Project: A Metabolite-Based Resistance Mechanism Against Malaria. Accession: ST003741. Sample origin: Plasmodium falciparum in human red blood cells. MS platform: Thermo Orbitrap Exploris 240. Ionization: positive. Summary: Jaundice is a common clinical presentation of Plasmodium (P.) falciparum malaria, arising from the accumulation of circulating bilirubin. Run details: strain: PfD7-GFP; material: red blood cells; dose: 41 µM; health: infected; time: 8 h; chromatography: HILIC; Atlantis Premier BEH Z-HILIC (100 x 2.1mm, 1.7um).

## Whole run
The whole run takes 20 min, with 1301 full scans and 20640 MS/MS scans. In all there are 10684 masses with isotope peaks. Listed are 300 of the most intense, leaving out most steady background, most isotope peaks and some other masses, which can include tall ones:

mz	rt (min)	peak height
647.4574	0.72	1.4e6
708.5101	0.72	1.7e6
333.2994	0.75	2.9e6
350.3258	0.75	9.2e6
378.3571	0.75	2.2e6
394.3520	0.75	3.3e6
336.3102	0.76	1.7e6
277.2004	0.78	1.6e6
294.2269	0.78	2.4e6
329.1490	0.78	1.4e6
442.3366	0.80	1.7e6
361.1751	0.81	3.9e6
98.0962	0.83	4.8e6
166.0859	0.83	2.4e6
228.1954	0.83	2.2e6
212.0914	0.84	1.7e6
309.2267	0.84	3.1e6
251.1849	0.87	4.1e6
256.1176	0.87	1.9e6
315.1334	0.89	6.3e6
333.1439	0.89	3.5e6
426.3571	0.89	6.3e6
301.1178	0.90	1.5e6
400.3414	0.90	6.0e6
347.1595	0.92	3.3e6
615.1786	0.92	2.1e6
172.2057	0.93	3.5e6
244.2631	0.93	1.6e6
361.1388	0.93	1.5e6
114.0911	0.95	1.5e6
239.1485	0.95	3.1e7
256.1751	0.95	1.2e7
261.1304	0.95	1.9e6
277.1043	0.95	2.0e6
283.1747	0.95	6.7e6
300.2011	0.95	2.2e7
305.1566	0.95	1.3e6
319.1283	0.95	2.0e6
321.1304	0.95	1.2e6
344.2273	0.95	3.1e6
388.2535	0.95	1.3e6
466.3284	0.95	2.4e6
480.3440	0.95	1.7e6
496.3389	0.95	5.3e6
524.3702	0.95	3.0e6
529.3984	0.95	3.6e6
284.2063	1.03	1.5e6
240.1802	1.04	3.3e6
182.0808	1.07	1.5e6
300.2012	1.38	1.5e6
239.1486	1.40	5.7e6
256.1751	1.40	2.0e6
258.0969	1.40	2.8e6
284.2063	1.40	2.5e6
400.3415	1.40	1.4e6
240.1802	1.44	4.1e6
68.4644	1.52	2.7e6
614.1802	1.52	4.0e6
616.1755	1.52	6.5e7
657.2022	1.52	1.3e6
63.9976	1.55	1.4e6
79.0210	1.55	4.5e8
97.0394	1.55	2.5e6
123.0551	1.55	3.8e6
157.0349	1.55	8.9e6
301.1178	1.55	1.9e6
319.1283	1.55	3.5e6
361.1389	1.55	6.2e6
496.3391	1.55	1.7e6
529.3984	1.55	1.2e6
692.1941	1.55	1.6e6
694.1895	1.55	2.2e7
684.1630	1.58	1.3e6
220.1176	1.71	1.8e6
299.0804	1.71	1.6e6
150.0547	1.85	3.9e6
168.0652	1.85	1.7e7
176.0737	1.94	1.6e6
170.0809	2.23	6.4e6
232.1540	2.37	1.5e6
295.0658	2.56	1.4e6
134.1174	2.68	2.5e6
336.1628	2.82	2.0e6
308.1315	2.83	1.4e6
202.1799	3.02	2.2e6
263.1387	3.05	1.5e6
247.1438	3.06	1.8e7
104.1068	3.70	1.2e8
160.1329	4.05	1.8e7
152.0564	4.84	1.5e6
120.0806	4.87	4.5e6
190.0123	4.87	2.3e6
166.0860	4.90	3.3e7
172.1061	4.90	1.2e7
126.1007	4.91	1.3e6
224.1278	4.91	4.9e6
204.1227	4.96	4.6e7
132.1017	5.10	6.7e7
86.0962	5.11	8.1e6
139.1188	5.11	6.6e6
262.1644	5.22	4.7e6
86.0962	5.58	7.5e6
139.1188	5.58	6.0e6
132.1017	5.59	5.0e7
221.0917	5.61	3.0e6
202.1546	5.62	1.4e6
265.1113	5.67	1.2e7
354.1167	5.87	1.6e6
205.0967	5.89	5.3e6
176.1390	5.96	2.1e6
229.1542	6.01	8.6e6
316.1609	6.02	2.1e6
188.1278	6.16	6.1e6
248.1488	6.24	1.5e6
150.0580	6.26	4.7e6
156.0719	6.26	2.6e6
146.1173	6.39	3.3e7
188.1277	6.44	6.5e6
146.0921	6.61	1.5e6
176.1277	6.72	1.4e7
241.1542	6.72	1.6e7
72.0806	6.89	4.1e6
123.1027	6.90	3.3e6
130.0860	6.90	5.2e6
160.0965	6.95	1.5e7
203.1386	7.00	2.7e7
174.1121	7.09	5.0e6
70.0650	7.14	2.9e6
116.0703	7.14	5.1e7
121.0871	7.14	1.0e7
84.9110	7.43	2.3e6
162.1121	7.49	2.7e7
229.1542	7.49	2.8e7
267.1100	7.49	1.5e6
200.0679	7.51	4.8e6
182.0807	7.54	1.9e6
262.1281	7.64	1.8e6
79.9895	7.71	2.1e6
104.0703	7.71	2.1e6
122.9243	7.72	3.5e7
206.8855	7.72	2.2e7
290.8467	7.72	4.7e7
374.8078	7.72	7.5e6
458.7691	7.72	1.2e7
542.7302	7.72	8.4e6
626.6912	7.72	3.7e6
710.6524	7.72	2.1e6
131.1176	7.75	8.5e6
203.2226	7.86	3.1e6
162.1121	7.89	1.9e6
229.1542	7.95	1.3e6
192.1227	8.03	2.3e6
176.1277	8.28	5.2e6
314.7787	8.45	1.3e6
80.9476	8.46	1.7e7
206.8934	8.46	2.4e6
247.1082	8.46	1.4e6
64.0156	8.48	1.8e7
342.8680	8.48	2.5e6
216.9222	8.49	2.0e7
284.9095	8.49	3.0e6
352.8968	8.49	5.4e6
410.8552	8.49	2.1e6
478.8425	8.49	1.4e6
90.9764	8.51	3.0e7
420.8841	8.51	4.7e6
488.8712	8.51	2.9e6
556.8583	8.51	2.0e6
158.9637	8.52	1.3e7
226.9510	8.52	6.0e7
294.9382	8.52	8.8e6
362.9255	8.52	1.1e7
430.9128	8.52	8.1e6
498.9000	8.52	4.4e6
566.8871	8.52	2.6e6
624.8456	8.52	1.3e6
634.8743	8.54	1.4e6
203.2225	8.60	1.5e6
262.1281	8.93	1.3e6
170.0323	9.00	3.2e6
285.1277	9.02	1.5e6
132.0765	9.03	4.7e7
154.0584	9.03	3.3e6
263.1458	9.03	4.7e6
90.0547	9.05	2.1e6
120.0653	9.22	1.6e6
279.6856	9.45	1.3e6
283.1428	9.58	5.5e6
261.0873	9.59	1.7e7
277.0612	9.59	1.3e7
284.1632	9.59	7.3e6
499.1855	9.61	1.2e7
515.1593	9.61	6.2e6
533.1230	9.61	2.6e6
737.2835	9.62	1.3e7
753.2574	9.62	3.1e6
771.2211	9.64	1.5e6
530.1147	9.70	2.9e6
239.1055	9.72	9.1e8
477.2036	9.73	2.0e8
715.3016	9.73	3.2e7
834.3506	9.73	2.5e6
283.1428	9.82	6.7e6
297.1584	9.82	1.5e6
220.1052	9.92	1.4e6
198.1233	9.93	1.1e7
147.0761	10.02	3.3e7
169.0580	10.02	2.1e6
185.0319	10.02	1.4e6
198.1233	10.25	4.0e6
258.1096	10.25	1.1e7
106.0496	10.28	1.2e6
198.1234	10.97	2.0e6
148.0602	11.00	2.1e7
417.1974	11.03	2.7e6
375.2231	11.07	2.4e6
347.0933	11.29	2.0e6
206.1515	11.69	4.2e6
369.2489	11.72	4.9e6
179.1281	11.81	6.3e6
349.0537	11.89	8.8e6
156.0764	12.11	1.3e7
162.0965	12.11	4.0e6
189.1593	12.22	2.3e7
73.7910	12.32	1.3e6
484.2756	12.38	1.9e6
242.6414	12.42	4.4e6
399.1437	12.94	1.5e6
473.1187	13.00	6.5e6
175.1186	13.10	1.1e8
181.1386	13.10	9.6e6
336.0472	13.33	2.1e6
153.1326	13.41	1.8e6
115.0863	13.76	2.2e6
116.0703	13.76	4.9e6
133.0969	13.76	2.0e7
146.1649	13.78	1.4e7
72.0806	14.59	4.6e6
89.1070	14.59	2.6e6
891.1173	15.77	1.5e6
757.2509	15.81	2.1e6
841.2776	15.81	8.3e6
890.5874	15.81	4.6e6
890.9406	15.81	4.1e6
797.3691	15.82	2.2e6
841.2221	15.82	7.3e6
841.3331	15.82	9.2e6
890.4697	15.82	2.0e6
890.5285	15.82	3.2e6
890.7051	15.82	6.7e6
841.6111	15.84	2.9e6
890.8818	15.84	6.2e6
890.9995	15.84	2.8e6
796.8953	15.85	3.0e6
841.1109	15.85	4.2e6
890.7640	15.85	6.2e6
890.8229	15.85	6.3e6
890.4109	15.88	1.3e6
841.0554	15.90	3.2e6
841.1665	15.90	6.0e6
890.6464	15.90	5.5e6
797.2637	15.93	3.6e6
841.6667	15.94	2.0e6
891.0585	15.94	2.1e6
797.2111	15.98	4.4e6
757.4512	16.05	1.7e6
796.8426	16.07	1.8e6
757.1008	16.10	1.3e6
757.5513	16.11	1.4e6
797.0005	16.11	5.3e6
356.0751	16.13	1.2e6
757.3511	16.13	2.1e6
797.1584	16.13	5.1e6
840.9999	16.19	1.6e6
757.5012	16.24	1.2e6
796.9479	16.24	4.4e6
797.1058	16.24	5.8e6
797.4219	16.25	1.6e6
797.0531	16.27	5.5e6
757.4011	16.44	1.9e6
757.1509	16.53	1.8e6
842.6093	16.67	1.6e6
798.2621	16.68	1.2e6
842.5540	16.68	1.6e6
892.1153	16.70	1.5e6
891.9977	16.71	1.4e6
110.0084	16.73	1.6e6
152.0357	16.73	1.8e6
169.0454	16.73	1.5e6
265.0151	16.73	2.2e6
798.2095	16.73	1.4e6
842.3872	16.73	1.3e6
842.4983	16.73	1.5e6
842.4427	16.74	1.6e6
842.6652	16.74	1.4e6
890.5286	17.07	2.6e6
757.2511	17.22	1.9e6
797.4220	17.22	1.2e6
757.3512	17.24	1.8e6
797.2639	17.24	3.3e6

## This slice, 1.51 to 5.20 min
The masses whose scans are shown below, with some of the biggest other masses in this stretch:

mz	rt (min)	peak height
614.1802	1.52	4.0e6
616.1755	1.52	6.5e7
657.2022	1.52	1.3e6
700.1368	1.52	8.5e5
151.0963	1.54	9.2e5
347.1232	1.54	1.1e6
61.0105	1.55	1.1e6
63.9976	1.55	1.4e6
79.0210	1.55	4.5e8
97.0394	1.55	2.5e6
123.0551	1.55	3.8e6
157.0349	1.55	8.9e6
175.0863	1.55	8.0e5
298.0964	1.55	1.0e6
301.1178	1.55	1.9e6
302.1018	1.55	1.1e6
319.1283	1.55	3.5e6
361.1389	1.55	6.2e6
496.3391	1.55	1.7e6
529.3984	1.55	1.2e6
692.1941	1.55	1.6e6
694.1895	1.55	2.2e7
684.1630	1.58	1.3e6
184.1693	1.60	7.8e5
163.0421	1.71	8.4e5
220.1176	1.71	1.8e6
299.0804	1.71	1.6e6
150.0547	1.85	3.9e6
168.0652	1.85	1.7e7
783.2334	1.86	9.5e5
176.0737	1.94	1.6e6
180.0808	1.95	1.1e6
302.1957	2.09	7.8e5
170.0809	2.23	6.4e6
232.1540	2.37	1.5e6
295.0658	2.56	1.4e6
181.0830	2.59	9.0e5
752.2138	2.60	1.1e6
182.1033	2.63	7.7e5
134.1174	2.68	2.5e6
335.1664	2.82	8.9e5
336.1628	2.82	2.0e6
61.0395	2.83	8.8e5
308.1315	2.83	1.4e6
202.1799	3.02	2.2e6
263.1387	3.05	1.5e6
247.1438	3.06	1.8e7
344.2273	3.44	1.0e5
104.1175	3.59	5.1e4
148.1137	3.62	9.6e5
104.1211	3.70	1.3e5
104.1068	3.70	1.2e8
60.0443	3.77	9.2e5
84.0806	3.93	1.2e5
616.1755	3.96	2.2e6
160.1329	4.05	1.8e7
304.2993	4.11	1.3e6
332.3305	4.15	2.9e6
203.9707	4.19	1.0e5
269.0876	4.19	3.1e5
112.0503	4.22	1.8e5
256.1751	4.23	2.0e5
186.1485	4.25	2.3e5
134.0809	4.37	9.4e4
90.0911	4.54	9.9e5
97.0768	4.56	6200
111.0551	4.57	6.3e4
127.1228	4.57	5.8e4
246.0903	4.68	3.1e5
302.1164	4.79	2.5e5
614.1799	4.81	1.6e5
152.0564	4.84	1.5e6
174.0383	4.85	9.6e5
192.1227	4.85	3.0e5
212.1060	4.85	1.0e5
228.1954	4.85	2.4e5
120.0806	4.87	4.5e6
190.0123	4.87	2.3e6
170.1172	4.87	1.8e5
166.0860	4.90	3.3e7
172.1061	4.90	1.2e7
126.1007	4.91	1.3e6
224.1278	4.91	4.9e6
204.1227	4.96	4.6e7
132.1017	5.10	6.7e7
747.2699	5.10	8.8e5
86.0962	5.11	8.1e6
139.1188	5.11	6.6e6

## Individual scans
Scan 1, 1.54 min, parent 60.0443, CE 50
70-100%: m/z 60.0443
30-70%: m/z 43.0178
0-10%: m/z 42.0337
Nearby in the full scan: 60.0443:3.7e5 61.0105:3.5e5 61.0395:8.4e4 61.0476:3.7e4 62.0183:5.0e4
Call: Ion formula C2H6NO+; adduct and structure open. (p = 1.00). Likely class: Carboximidic acids and derivatives.
Peaks: 43.0178 C2H3O+ (loss of NH3); 60.0443 C2H6NO+ precursor

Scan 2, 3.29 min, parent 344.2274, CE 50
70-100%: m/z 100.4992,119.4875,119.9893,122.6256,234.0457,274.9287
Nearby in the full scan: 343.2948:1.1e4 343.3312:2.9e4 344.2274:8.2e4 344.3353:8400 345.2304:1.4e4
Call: Ion formula probably C14H34NO8+. This scan alone may not settle the call. Much of the strong signal is not assigned to this ion.

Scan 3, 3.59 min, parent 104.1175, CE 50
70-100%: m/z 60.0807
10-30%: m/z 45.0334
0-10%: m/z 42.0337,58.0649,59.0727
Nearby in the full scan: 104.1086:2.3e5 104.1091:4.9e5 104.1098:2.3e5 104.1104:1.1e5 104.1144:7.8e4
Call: Fragments with one fitting formula: 60.0807 C3H10N+, 58.0649 C3H8N+. The spectrum may be mixed.

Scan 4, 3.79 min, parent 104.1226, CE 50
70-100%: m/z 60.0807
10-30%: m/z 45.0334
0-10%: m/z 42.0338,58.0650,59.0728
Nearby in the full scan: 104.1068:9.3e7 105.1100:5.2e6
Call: No annotation. The spectrum may be mixed.

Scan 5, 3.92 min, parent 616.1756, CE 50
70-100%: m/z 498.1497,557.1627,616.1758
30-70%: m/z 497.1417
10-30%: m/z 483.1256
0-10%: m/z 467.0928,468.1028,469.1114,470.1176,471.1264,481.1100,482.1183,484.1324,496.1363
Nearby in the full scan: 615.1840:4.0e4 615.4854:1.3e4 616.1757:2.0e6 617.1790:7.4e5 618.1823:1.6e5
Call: Formula candidates: C28H30N3O13+ 0.24.

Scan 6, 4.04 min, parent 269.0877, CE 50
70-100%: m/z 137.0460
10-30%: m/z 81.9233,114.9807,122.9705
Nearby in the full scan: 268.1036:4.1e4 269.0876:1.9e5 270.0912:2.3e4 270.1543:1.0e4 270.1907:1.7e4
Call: Ion formula C10H13N4O5+; adduct and structure open. (p = 0.95).
Peaks: 137.0460 C5H5N4O+ (loss of C5H8O4)
Ranked candidates for C10H12N4O5 [M+H]+: Inosine, O=c1nc[nH]c2c1ncn2C1OC(CO)C(O)C1O (0.37); Allopurinol riboside, OCC1OC(n2ncc3c(O)ncnc32)C(O)C1O (0.09); not listed (0.54)

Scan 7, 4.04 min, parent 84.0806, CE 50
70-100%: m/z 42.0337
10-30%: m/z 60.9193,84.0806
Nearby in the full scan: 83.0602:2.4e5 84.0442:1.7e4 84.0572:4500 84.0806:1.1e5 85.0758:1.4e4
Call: Ion formula C5H10N+; adduct and structure open. Possibly formed in the source. (p = 0.91).
Peaks: 42.0337 C2H4N+ (loss of C3H6); 84.0806 C5H10N+ precursor

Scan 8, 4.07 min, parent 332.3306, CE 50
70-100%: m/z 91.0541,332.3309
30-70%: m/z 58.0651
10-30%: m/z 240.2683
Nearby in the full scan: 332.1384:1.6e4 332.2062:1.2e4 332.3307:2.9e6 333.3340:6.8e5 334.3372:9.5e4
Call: Benzyl-dimethyl-tetradecylammonium, CCCCCCCCCCCCCC[N+](C)(C)Cc1ccccc1 or a close isomer (C23H42N, [M]+). (p = 0.97). Likely class: Benzene and substituted derivatives.
Peaks: 58.0651 C3H8N+; 91.0541 C7H7+; 240.2683 C16H34N+ (loss of C7H8); 332.3309 C23H42N+ precursor

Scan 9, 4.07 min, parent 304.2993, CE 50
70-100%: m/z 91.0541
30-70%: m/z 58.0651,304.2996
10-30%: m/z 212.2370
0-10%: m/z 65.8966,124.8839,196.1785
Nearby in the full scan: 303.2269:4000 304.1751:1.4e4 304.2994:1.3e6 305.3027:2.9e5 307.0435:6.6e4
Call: Ion formula C21H38N+; adduct and structure open. (p = 1.00). Likely class: Benzene and substituted derivatives.
Peaks: 58.0651 C3H8N+; 91.0541 C7H7+; 212.2370 C14H30N+ (loss of C7H8); 304.2996 C21H38N+ precursor

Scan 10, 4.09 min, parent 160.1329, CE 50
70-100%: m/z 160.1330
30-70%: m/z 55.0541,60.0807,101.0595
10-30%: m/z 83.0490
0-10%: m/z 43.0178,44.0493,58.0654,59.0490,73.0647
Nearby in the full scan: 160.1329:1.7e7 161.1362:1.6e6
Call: Ion formula C8H18NO2+; adduct and structure open. (p = 1.00).
Peaks: 43.0178 C2H3O+ (loss of C6H15NO); 55.0541 C4H7+ (loss of C4H11NO2); 59.0490 C3H7O+ (loss of C5H11NO); 60.0807 C3H10N+ (loss of C5H8O2); 83.0490 C5H7O+; 101.0595 C5H9O2+ (loss of C3H9N); 160.1330 C8H18NO2+ precursor

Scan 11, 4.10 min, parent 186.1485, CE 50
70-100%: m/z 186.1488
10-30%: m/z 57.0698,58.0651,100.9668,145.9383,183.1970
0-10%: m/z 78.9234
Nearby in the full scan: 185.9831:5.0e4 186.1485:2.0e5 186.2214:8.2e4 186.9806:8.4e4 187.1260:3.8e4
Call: Ion formula C10H20NO2+; adduct and structure open. (p = 0.99).
Peaks: 57.0698 C4H9+ (loss of C6H11NO2); 58.0651 C3H8N+ (loss of C7H12O2); 186.1488 C10H20NO2+ precursor

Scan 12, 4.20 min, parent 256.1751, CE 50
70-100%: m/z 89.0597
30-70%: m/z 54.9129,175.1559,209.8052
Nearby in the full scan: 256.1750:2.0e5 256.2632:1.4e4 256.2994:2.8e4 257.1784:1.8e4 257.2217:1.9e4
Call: Ion formula C10H26NO6+; adduct and structure open. Another ion of the same compound would help confirm this. (p = 0.97).
Peaks: 89.0597 C4H9O2+

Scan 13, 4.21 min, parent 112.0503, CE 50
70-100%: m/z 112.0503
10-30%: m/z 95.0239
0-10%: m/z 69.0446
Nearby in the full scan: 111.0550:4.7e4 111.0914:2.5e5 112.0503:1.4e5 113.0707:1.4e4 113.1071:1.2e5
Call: Ion formula C4H6N3O+; adduct and structure open. Possibly formed in the source. (p = 1.00).
Peaks: 69.0446 C3H5N2+ (loss of HNCO); 95.0239 C4H3N2O+ (loss of NH3); 112.0503 C4H6N3O+ precursor

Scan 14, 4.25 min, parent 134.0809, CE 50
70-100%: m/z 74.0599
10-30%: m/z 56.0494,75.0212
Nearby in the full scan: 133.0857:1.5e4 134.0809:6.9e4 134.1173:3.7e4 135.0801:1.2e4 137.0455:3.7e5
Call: Likely formula C5H11NO3 ([M+H]+, ion C5H12NO3+). (p = 0.70). Likely class: Carboxylic acids and derivatives.
Peaks: 56.0494 C3H6N+ (loss of C2H6O3); 74.0599 C3H8NO+ (loss of C2H4O2)
Ranked candidates for C5H11NO3 [M+H]+: methyl (2S,3S)-2-amino-3-hydroxybutanoate, COC(=O)C(N)C(C)O (0.07); beta-Homothreonine, CC(O)C(N)CC(=O)O (0.07); (1-amino-3-hydroxypropan-2-yl) acetate, CC(=O)OC(CN)CO (in silico) (0.04); not listed (0.82)

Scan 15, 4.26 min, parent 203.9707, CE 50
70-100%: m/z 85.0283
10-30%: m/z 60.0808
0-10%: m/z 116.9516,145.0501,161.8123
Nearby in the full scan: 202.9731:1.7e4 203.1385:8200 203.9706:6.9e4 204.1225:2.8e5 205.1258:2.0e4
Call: Not annotated. The spectrum may be mixed.

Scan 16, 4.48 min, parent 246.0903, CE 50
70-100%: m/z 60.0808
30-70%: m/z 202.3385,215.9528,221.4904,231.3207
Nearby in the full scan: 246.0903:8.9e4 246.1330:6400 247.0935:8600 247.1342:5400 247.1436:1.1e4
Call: Ion formula C9H16N3O3S+; adduct and structure open. This scan alone may not settle the call. Much of the strong signal is not assigned to this ion.

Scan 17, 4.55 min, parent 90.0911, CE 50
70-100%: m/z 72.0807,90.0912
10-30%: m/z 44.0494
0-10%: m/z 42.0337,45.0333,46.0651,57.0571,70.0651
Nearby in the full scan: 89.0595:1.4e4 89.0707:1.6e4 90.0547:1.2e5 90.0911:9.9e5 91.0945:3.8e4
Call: Likely formula C4H11NO ([M+H]+, ion C4H12NO+). (p = 0.95).
Peaks: 44.0494 C2H6N+ (loss of C2H6O); 45.0333 C2H5O+ (loss of C2H7N); 46.0651 C2H8N+ (loss of C2H4O); 72.0807 C4H10N+ (loss of H2O); 90.0912 C4H12NO+ precursor
Ranked candidates for C4H11NO [M+H]+: Dimethylethanolamine, CN(C)CCO (0.40); 4-Amino-1-butanol, NCCCCO (0.09); 3-aminobutan-2-ol, CC(N)C(C)O (0.04); not listed (0.47)

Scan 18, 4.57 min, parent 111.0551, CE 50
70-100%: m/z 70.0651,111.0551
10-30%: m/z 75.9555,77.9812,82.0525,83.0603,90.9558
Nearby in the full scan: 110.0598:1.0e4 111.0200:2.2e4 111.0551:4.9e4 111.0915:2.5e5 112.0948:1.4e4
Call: Likely formula C5H6N2O ([M+H]+, ion C5H7N2O+). The spectrum may be mixed.

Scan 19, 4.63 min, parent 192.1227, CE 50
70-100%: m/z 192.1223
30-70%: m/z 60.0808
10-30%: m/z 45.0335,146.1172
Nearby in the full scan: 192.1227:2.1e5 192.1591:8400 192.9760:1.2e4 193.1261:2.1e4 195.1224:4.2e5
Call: Ion formula C8H18NO4+; adduct and structure open. (p = 1.00).
Peaks: 45.0335 C2H5O+ (loss of C6H13NO3); 60.0808 C3H10N+ (loss of C5H8O4); 146.1172 C7H16NO2+ (loss of CH2O2); 192.1223 C8H18NO4+ precursor

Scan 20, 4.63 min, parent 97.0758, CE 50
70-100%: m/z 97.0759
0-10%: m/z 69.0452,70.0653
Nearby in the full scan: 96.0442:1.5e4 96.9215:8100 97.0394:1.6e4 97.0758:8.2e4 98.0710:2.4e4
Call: Ion formula C5H9N2+; adduct and structure open. (p = 1.00).
Peaks: 69.0452 C3H5N2+ (loss of C2H4); 70.0653 C4H8N+ (loss of HCN); 97.0759 C5H9N2+ precursor

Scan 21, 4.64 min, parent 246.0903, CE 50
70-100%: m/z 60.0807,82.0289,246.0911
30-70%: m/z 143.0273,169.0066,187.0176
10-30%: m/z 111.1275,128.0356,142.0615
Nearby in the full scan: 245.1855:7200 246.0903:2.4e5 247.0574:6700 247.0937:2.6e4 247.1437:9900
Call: Ion formula C9H16N3O3S+; adduct and structure open. (p = 0.99). Likely class: Carboxylic acids and derivatives.
Peaks: 60.0807 C3H10N+ (loss of C6H6N2O3S); 82.0289 C4H4NO+ (loss of C5H12N2O2S); 142.0615 C5H8N3O2+ (loss of C4H8OS); 143.0273 C5H7N2OS+ (loss of C4H9NO2); 169.0066 C6H5N2O2S+; 187.0176 C6H7N2O3S+ (loss of C3H9N); 246.0911 C9H16N3O3S+ precursor
Ranked candidates for C9H15N3O3S [M+H]+: C[N+](C)(C)C(CC1NC(=S)NC1=O)C(=O)[O-] (in silico) (0.08); C[N+](C)(C)C(C(=O)[O-])C(O)c1c[nH]c(=S)[nH]1 (0.06); not listed (0.86)

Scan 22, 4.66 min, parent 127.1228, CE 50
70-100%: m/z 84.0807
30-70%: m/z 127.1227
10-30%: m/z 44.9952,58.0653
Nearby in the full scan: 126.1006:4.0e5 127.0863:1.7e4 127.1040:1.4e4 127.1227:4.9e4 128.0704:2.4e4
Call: Likely formula C7H14N2 ([M+H]+, ion C7H15N2+). (p = 0.90).
Peaks: 58.0653 C3H8N+ (loss of C4H7N); 84.0807 C5H10N+ (loss of C2H5N); 127.1227 C7H15N2+ precursor

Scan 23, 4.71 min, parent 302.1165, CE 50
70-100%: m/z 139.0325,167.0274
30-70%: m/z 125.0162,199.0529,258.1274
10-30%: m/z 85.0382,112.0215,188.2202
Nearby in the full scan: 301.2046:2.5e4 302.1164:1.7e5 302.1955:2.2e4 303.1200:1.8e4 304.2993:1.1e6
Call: Likely formula C12H19N3O4S ([M+H]+, ion C12H20N3O4S+). (p = 0.73). Likely class: Carboxylic acids and derivatives.
Peaks: 112.0215 C5H6NS+ (loss of C7H14N2O4); 125.0162 C5H5N2S+ (loss of C7H15NO4); 139.0325 C6H7N2S+ (loss of C6H13NO4); 167.0274 C7H7N2OS+ (loss of C5H13NO3); 199.0529 C8H11N2O2S+ (loss of C4H9NO2); 258.1274 C11H20N3O2S+ (loss of CO2)
Ranked candidates for C12H19N3O4S [M+H]+: COC(=O)CSc1ncc(CC(C(=O)[O-])[N+](C)(C)C)[nH]1 (in silico) (0.20); not listed (0.80)

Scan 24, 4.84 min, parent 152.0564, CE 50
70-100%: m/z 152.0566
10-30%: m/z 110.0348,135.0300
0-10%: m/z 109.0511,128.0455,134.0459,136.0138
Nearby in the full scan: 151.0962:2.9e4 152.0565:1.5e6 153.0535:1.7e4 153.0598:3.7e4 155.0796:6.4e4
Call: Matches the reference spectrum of guanine. Formula C5H5N5O, ion [M+H]+, structure Nc1nc(O)c2[nH]cnc2n1. (Organoheterocyclic compounds / Imidazopyrimidines).
Peaks: 109.0511 C4H5N4+ (loss of HNCO); 110.0348 C4H4N3O+ (loss of CH2N2); 134.0459 C5H4N5+ (loss of H2O); 135.0300 C5H3N4O+ (loss of NH3); 152.0566 C5H6N5O+ precursor

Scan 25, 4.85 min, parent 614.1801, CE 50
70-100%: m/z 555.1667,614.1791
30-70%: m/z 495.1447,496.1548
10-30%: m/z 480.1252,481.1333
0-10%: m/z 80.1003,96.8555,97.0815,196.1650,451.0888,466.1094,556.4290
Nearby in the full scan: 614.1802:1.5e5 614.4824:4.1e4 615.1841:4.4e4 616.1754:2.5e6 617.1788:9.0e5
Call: No confident match or formula.

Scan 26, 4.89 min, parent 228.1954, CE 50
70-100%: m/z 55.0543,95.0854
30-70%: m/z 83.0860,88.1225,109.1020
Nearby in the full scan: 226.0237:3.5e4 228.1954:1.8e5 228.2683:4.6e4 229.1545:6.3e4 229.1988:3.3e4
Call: Ion formula C13H26NO2+; adduct and structure open. (p = 0.99).
Peaks: 55.0543 C4H7+ (loss of C9H19NO2); 83.0860 C6H11+ (loss of C7H15NO2); 95.0854 C7H11+ (loss of C6H15NO2); 109.1020 C8H13+ (loss of C5H13NO2)

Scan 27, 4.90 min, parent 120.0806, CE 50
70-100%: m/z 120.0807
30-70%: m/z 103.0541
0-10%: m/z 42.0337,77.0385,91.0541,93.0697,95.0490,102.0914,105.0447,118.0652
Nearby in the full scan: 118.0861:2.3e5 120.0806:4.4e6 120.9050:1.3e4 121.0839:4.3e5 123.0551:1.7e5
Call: Ion formula C8H10N+; adduct and structure open. Possibly formed in the source. (p = 1.00).
Peaks: 77.0385 C6H5+ (loss of C2H5N); 91.0541 C7H7+ (loss of CH3N); 93.0697 C7H9+ (loss of HCN); 103.0541 C8H7+ (loss of NH3); 120.0807 C8H10N+ precursor

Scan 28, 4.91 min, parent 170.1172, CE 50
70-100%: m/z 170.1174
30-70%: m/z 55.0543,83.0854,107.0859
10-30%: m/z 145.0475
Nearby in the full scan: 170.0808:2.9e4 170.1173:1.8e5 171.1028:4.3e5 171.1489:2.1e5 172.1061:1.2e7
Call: Ion formula C9H16NO2+; adduct and structure open. (p = 0.99).
Peaks: 55.0543 C4H7+ (loss of C5H9NO2); 83.0854 C6H11+ (loss of C3H5NO2); 107.0859 C8H11+ (loss of CH5NO2); 170.1174 C9H16NO2+ precursor

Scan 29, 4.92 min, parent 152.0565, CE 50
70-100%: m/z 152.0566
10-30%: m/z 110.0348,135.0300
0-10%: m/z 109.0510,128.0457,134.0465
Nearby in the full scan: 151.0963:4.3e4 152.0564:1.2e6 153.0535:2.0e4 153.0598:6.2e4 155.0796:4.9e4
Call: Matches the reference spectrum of guanine. Formula C5H5N5O, ion [M+H]+, structure Nc1nc(O)c2[nH]cnc2n1. (Organoheterocyclic compounds / Imidazopyrimidines).
Peaks: 109.0510 C4H5N4+ (loss of HNCO); 110.0348 C4H4N3O+ (loss of CH2N2); 134.0465 C5H4N5+ (loss of H2O); 135.0300 C5H3N4O+ (loss of NH3); 152.0566 C5H6N5O+ precursor

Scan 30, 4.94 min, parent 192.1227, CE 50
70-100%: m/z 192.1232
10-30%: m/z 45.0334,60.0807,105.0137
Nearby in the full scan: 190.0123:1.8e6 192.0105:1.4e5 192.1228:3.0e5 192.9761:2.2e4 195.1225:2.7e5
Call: Ion formula C8H18NO4+; adduct and structure open. (p = 0.93).
Peaks: 45.0334 C2H5O+ (loss of C6H13NO3); 60.0807 C3H10N+ (loss of C5H8O4); 192.1232 C8H18NO4+ precursor

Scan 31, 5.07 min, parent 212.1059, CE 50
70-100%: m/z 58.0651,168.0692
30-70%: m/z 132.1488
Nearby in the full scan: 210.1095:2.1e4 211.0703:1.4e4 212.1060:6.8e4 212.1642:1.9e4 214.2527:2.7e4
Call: Ion formula probably C6H18N3O3S+. (p = 0.52).
Peaks: 58.0651 C3H8N+ (loss of C3H10N2O3S); 132.1488 C6H18N3+ (loss of SO3); 168.0692 C5H14NO3S+ (loss of CH4N2)

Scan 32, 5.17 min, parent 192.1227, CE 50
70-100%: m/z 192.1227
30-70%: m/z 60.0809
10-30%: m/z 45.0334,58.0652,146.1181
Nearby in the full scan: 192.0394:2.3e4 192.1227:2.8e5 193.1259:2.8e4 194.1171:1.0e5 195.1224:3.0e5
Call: Ion formula C8H18NO4+; adduct and structure open. (p = 1.00).
Peaks: 45.0334 C2H5O+ (loss of C6H13NO3); 58.0652 C3H8N+ (loss of C5H10O4); 60.0809 C3H10N+ (loss of C5H8O4); 146.1181 C7H16NO2+ (loss of CH2O2); 192.1227 C8H18NO4+ precursor

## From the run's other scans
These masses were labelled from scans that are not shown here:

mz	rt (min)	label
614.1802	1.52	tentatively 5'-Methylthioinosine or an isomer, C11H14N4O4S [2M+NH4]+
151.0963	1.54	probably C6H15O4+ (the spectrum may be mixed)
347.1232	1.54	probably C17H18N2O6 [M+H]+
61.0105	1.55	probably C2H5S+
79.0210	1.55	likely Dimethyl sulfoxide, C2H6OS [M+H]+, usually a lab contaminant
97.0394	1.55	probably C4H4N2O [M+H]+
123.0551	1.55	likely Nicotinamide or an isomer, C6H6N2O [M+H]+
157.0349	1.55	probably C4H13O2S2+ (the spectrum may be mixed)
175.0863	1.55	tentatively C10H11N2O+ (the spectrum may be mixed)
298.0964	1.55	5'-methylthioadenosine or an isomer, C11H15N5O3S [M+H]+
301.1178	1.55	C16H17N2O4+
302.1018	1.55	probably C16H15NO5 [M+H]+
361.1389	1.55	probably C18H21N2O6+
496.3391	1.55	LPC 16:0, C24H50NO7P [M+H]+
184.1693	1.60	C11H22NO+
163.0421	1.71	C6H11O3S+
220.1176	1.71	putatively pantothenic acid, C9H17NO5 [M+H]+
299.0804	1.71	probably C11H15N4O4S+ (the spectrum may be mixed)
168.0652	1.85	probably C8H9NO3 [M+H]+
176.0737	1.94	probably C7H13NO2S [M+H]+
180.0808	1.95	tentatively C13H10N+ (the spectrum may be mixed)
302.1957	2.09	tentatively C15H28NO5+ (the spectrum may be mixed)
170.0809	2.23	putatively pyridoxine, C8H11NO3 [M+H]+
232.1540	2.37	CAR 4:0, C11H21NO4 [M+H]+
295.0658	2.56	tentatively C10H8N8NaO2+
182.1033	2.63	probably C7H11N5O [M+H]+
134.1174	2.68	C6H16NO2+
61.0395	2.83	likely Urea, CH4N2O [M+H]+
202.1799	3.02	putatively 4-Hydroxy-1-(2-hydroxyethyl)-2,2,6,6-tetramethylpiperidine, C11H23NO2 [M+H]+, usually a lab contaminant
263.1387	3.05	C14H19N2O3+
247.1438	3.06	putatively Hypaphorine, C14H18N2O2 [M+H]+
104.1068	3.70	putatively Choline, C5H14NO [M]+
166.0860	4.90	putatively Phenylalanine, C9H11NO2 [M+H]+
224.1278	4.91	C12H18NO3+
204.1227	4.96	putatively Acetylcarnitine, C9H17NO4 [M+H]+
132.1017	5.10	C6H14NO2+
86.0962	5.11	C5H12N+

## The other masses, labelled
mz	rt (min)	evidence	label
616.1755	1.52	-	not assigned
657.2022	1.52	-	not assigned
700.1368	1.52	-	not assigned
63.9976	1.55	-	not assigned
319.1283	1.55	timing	probably [M+NH4]+ of the molecule that gives 302.1018 (C16H15NO5)
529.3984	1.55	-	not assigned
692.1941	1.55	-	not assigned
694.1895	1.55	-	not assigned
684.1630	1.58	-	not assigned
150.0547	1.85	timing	probably [M+H-H2O]+ of the molecule that gives 168.0652 (C8H9NO3)
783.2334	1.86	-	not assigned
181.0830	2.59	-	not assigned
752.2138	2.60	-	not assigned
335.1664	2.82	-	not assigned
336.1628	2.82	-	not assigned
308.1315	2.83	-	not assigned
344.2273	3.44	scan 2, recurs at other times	tentatively C14H34NO8+ (the spectrum may be mixed) (perhaps background, or a peak's tail)
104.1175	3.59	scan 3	not assigned
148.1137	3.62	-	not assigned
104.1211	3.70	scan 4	not assigned
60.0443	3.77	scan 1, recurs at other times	C2H6NO+ (perhaps background, or a peak's tail)
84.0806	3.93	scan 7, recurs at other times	C5H10N+ (perhaps background, or a peak's tail)
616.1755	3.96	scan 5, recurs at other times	not assigned (perhaps background, or a peak's tail)
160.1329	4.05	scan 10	C8H18NO2+
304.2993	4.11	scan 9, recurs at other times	C21H38N+ (perhaps background, or a peak's tail)
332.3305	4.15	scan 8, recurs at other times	Benzyl-dimethyl-tetradecylammonium or an isomer, C23H42N [M]+, usually a lab contaminant (perhaps background, or a peak's tail)
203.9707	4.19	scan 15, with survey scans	probably an isotope peak of 201.9753
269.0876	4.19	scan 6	C10H13N4O5+
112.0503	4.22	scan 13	C4H6N3O+
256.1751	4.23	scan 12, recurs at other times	probably C10H26NO6+ (perhaps background, or a peak's tail)
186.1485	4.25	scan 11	C10H20NO2+
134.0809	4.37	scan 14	probably C5H11NO3 [M+H]+
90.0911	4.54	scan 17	probably C4H11NO [M+H]+
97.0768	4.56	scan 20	C5H9N2+
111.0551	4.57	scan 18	probably C5H6N2O [M+H]+ (the spectrum may be mixed)
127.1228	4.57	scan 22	probably C7H14N2 [M+H]+
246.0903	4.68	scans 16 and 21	probably C9H16N3O3S+ (the spectrum may be mixed)
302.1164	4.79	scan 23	probably C12H19N3O4S [M+H]+
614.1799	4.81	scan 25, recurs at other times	not assigned (perhaps background, or a peak's tail)
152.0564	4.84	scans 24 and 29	putatively guanine, C5H5N5O [M+H]+
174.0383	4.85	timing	probably [M+Na]+ of the molecule that gives 152.0564 (putatively guanine)
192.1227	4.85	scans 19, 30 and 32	C8H18NO4+
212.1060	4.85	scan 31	tentatively C6H18N3O3S+
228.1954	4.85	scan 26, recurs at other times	C13H26NO2+ (perhaps background, or a peak's tail)
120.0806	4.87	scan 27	C8H10N+
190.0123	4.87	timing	probably [M+K]+ of the molecule that gives 152.0564 (putatively guanine)
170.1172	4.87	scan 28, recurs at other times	C9H16NO2+ (perhaps background, or a peak's tail)
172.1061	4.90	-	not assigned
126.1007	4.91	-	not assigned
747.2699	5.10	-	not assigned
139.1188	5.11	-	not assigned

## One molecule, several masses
- At 1.55 min, 2 masses probably come from one molecule, C16H15NO5: 302.1018 [M+H]+ and 319.1283 [M+NH4]+.
- At 1.85 min, 2 masses probably come from one molecule, C8H9NO3: 168.0652 [M+H]+ and 150.0547 [M+H-H2O]+.
- At 4.84 min, 3 masses probably come from one molecule, putatively guanine (C5H5N5O): 152.0564 [M+H]+, 174.0383 [M+Na]+ and 190.0123 [M+K]+.